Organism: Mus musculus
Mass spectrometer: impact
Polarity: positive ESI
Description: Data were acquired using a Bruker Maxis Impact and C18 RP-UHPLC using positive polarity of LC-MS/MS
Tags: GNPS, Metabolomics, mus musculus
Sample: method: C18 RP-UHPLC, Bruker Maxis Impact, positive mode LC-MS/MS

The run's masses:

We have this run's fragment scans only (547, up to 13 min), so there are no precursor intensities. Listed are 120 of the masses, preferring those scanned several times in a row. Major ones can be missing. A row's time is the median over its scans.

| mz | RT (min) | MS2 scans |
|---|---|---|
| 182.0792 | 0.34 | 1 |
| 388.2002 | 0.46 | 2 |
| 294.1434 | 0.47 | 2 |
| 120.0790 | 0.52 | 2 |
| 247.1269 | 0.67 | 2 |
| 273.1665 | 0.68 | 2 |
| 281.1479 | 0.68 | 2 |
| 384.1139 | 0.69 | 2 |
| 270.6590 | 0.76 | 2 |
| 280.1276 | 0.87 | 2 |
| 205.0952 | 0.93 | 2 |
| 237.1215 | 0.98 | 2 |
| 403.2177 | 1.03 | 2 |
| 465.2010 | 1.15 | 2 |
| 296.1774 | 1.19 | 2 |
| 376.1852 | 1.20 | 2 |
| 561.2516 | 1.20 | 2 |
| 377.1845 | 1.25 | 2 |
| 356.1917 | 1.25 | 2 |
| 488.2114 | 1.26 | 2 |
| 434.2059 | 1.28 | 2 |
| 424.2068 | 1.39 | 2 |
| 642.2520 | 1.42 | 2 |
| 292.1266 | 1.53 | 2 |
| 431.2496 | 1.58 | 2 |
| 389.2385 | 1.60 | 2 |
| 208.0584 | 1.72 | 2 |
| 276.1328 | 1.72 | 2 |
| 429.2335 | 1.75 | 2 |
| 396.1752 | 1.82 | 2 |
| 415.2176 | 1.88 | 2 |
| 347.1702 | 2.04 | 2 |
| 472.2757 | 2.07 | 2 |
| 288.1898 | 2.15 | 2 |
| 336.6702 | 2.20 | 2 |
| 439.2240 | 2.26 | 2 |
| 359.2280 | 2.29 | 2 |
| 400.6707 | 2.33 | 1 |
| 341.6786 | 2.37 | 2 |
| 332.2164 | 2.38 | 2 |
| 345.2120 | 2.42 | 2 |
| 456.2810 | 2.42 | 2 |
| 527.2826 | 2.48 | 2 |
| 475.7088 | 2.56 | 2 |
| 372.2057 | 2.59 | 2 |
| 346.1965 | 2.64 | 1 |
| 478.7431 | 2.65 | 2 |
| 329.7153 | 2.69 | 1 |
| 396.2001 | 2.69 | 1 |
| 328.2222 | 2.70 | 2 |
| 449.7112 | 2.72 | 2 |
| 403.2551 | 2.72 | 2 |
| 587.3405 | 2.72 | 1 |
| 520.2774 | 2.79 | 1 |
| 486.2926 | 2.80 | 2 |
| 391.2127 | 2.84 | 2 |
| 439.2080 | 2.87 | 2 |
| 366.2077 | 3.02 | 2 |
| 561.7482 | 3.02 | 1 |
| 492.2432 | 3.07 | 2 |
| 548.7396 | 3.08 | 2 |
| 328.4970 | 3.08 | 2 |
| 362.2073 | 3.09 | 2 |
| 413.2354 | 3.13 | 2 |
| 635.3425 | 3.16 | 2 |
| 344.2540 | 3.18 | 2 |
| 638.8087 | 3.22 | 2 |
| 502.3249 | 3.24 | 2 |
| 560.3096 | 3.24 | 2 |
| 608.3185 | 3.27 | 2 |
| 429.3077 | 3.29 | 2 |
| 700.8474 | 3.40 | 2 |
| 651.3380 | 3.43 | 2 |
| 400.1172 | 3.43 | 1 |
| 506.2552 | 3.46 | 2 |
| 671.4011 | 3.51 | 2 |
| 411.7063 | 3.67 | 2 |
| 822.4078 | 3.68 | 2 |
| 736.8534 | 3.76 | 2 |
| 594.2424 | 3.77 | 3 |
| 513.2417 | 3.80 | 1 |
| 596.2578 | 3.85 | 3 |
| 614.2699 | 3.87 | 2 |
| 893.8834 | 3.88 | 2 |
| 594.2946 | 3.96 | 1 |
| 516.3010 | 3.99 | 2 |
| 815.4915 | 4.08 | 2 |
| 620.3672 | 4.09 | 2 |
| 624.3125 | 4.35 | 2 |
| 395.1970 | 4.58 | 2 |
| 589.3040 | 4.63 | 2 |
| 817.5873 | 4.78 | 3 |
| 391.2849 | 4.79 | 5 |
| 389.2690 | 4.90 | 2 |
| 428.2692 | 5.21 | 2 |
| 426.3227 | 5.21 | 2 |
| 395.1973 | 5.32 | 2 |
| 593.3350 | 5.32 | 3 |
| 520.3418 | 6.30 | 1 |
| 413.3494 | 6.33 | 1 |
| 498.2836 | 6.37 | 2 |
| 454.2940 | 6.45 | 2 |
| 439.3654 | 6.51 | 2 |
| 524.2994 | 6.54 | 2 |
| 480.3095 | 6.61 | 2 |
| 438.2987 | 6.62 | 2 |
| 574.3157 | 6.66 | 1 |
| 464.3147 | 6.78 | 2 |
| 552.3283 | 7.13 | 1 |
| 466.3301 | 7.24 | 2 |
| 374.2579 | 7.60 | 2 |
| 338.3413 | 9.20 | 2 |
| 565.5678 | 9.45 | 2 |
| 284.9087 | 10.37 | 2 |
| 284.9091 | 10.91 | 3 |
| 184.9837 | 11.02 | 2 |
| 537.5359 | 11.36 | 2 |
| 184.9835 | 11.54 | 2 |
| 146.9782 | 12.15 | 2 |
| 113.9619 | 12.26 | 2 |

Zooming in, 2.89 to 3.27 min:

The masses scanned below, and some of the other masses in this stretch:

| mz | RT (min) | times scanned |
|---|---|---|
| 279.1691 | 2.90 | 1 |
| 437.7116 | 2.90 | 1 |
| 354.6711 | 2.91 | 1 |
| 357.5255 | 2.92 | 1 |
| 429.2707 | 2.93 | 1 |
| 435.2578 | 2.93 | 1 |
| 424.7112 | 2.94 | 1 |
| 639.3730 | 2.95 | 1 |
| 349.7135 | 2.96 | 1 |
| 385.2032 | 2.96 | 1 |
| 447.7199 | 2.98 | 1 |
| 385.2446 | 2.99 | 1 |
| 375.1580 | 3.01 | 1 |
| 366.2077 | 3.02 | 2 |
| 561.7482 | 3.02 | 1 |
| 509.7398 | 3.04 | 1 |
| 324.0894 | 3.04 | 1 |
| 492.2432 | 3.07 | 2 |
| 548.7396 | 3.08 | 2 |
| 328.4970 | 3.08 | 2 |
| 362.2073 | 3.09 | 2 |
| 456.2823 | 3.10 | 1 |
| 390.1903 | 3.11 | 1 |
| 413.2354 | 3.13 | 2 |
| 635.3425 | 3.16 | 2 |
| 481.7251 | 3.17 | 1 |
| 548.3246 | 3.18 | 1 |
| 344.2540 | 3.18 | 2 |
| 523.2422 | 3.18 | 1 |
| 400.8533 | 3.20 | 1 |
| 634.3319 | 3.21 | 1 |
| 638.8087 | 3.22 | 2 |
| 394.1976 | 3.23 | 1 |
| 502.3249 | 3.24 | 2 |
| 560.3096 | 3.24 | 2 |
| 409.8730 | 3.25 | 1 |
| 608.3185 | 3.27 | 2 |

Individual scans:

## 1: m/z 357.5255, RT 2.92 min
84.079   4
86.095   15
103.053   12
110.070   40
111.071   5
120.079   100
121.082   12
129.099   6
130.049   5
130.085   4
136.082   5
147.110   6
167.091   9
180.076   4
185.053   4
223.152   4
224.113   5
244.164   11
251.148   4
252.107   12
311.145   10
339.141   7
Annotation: By mass alone: 147.110 C6H15N2O2+, 103.053 C8H7+, 86.095 C5H12N+.

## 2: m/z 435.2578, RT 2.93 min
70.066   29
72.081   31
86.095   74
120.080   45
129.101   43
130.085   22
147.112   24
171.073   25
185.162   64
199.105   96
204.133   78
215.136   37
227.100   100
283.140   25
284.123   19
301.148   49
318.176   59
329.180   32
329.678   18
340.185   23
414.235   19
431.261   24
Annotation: By mass alone: 86.095 C5H12N+, 72.081 C4H10N+, 70.066 C4H8N+.

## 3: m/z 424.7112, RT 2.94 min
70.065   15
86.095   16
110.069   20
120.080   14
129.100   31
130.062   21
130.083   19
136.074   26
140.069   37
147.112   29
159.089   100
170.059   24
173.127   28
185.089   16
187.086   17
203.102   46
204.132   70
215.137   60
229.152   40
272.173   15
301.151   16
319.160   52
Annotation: By mass alone: 86.095 C5H12N+, 70.065 C4H8N+.

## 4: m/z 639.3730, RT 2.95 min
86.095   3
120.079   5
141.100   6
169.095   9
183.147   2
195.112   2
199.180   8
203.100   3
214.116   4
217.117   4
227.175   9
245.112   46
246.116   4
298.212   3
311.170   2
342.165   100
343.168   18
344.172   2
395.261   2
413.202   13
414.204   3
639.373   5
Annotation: C30H51N6O9+; most likely C30H50N6O9 as [M+H]+. No structure assigned. Confidence 0.96. Likely class: Polypeptides.
Peaks: 141.100: C7H13N2O+; 169.095: C8H13N2O2+; 199.180: C11H23N2O+; 227.175: C12H23N2O2+; 413.202: C18H29N4O7+; 639.373: precursor

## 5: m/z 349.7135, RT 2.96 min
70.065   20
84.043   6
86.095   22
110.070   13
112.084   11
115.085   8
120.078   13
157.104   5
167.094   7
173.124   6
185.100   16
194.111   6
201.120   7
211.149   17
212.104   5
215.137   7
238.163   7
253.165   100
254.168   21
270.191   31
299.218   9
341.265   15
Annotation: By mass alone: 115.085 C5H11N2O+, 86.095 C5H12N+, 84.043 C4H6NO+, 70.065 C4H8N+.

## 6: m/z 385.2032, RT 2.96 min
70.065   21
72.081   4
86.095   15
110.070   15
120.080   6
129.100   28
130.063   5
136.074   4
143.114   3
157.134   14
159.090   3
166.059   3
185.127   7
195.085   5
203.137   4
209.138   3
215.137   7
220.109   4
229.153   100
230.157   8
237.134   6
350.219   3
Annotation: By mass alone: 86.095 C5H12N+, 70.065 C4H8N+.

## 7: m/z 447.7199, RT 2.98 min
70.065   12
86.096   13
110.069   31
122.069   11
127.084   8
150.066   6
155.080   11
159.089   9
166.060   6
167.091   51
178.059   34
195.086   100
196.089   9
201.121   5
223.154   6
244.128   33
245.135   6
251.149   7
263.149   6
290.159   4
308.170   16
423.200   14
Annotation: By mass alone: 86.096 C5H12N+, 70.065 C4H8N+.

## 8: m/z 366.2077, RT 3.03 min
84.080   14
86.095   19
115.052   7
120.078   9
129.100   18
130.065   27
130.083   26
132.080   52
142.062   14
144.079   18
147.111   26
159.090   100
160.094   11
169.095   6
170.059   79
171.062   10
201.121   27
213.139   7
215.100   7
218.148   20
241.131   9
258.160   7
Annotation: By mass alone: 132.080 C9H10N+, 130.065 C9H8N+, 86.095 C5H12N+, 84.080 C5H10N+.

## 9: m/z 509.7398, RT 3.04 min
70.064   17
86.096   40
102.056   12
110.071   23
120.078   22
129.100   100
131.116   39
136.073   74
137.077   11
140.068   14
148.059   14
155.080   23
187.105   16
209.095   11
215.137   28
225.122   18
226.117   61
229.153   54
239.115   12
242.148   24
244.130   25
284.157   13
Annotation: By mass alone: 86.096 C5H12N+, 70.064 C4H8N+.

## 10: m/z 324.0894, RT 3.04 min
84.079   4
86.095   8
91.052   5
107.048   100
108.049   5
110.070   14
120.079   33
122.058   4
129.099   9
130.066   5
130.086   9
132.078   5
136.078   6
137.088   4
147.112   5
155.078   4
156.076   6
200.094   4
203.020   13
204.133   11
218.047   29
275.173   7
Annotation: Best ion formula, uncertain: C15H18NO5S+. Confidence 0.77.
Peaks: 86.095: C5H12N+; 91.052: C7H7+; 107.048: C7H7O+; 122.058: C7H8NO+; 130.086: C6H12NO2+; 218.047: C8H12NO4S+

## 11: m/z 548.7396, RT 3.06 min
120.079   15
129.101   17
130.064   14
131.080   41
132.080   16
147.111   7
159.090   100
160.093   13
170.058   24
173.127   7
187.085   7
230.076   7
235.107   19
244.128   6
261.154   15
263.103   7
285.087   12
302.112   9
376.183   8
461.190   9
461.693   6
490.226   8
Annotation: By mass alone: 147.111 C6H15N2O2+, 132.080 C9H10N+, 131.080 C5H11N2O2+.

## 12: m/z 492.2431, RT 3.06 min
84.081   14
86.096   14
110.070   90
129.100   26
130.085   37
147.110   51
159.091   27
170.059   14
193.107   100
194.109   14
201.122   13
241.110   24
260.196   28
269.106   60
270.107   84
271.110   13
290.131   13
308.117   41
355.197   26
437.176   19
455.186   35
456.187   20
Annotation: By mass alone: 147.110 C6H15N2O2+, 86.096 C5H12N+, 84.081 C5H10N+.

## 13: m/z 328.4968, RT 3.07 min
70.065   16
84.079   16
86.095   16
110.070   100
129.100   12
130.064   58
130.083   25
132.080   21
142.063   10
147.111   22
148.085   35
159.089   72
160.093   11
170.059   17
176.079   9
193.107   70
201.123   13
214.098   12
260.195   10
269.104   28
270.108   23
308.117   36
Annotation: By mass alone: 86.095 C5H12N+, 84.079 C5H10N+, 70.065 C4H8N+.

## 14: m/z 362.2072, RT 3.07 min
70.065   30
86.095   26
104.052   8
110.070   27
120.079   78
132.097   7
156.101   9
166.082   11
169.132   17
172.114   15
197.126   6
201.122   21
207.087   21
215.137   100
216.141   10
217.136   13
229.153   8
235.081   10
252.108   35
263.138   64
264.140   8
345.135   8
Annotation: Best ion formula, uncertain: C19H28N3O4+. This spectrum alone may not be enough to confirm it. Confidence 0.60.
Peaks: 70.065: C4H8N+; 86.095: C5H12N+; 110.070: C5H8N3+; 156.101: C8H14NO2+; 166.082: C4H12N3O4+; 169.132: C9H17N2O+; 197.126: C10H17N2O2+; 201.122: C9H17N2O3+; 215.137: C10H19N2O3+; 229.153: C11H21N2O3+; 263.138: C14H19N2O3+ (loss of C5H9NO)
Candidates for C19H27N3O4 [M+H]+, with the chance of each: Val-Phe-Pro, CC(C)C(N)C(=O)NC(Cc1ccccc1)C(=O)N1CCCC1C(=O)O (30%); none of these (70%)

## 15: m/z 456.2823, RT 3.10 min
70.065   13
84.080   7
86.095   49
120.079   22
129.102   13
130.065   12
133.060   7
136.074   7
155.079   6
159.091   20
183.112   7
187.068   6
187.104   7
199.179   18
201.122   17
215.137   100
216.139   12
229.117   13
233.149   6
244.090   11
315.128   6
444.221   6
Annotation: Best ion formula, uncertain: C21H38N5O6+. Confidence 0.52.
Peaks: 70.065: C4H8N+; 84.080: C5H10N+; 86.095: C5H12N+; 129.102: C6H13N2O+; 130.065: C9H8N+; 133.060: C4H9N2O3+; 136.074: C8H10NO+; 159.091: C10H11N2+; 183.112: C9H15N2O2+; 199.179: C11H23N2O+; 201.122: C9H17N2O3+; 215.137: C10H19N2O3+; 229.117: C10H17N2O4+; 233.149: C10H21N2O4+; 244.090: C9H14N3O5+; 315.128: C12H19N4O6+

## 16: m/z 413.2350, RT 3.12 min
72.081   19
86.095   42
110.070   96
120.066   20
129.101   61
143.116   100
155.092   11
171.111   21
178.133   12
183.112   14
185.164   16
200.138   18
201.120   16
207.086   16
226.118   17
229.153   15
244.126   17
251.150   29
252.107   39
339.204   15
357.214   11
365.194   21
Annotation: By mass alone: 86.095 C5H12N+, 72.081 C4H10N+.

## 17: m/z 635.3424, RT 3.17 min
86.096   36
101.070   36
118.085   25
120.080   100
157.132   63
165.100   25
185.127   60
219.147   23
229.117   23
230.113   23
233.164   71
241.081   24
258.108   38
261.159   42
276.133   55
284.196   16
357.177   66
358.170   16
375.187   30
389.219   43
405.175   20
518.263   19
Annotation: C30H47N6O9+; most likely C30H46N6O9 as [M+H]+. No structure assigned. Confidence 0.97. Likely class: Carboxylic acids and derivatives.
Peaks: 86.096: C5H12N+; 101.070: C4H9N2O+; 118.085: C5H12NO2+; 157.132: C8H17N2O+; 165.100: C9H13N2O+; 185.127: C9H17N2O2+; 219.147: C13H19N2O+; 233.164: C14H21N2O+; 261.159: C15H21N2O2+; 276.133: C14H18N3O3+; 358.170: C14H24N5O6+; 389.219: C13H33N4O9+; 405.175: C19H25N4O6+
Candidates for C30H46N6O9 [M+H]+, with the chance of each: CCC(C)C(N)C(=O)NC(Cc1ccccc1)C(=O)NC(CCC(N)=O)C(=O)NC(CCC(=O)O)C(=O)NC(C(=O)O)C(C)C (in silico) (22%); none of these (78%)

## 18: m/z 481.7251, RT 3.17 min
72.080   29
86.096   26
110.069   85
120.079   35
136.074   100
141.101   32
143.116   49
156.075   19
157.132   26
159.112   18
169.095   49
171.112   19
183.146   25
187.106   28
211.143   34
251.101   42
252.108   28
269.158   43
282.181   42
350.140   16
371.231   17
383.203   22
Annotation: By mass alone: 86.096 C5H12N+, 72.080 C4H10N+.

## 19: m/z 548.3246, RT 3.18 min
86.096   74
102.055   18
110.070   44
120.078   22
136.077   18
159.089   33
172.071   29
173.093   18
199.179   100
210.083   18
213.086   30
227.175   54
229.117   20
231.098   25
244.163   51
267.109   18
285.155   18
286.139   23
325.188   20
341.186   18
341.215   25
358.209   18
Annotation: By mass alone: 102.055 C4H8NO2+, 86.096 C5H12N+.

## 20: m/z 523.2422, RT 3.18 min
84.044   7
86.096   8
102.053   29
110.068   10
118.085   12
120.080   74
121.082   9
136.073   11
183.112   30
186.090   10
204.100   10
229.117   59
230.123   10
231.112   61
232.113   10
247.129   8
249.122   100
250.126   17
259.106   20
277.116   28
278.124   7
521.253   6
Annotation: C24H35N4O9+; most likely C24H34N4O9 as [M+H]+. No structure assigned. Confidence 0.96. Likely class: Polypeptides.
Peaks: 84.044: C4H6NO+; 86.096: C5H12N+; 102.053: C4H8NO2+; 118.085: C5H12NO2+; 183.112: C9H15N2O2+; 186.090: C12H12NO+; 204.100: C12H14NO2+; 229.117: C10H17N2O4+; 231.112: C13H15N2O2+; 249.122: C13H17N2O3+; 259.106: C14H15N2O3+; 277.116: C14H17N2O4+
Candidates for C24H34N4O9 [M+H]+, with the chance of each: CC(C)C(NC(=O)C(CCC(=O)O)NC(=O)C(Cc1ccccc1)NC(=O)C(N)CCC(=O)O)C(=O)O (in silico) (22%); none of these (78%)

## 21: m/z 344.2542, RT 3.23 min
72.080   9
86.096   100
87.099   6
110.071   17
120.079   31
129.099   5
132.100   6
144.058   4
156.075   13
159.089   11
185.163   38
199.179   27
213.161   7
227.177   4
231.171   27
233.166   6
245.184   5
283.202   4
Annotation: C17H34N3O4+; most likely C17H33N3O4 as [M+H]+. No structure assigned. Confidence 0.92. Likely class: Polypeptides.
Peaks: 72.080: C4H10N+; 86.096: C5H12N+; 110.071: C5H8N3+; 132.100: C6H14NO2+; 156.075: C6H10N3O2+; 159.089: C10H11N2+; 185.163: C10H21N2O+; 199.179: C11H23N2O+; 213.161: C16H21+; 245.184: C12H25N2O3+ (loss of C5H9NO)
Candidates for C17H33N3O4 [M+H]+, with the chance of each: Val-Ile-Ile, CCC(C)C(NC(=O)C(NC(=O)C(N)C(C)C)C(C)CC)C(=O)O (6%); Val-Ile-Leu, CCC(C)C(NC(=O)C(N)C(C)C)C(=O)NC(CC(C)C)C(=O)O (4%); Val-Leu-Ile, CCC(C)C(NC(=O)C(CC(C)C)NC(=O)C(N)C(C)C)C(=O)O (3%); none of these (87%)

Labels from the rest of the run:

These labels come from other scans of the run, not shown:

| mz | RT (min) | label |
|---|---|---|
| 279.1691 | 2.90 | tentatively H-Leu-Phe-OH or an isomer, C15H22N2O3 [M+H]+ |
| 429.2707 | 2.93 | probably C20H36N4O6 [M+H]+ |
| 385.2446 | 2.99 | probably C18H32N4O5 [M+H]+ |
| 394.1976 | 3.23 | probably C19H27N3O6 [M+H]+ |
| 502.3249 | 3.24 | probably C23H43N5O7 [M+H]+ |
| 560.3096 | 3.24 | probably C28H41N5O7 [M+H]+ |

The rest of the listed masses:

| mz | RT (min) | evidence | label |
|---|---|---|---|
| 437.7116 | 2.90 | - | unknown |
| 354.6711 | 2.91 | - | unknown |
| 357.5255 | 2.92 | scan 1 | unknown |
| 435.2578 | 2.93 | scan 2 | unknown |
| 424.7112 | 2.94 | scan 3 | unknown |
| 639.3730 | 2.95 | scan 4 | probably C30H50N6O9 [M+H]+ |
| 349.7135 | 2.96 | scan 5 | unknown |
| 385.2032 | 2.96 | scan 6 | unknown |
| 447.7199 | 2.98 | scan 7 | unknown |
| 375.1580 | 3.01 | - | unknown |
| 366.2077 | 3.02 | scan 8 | unknown |
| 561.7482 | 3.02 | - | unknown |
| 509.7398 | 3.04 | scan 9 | unknown |
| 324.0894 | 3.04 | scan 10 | tentatively C15H18NO5S+ |
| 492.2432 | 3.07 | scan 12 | unknown |
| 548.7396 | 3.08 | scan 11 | unknown |
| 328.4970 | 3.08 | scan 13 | unknown |
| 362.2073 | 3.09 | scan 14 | tentatively C19H28N3O4+ |
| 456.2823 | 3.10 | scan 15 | tentatively C21H38N5O6+ |
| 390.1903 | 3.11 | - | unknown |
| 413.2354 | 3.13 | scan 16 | unknown |
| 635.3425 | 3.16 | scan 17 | probably C30H46N6O9 [M+H]+ |
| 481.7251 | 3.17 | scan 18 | unknown |
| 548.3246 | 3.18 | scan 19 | unknown |
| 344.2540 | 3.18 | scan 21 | probably C17H33N3O4 [M+H]+ |
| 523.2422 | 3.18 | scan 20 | probably C24H34N4O9 [M+H]+ |
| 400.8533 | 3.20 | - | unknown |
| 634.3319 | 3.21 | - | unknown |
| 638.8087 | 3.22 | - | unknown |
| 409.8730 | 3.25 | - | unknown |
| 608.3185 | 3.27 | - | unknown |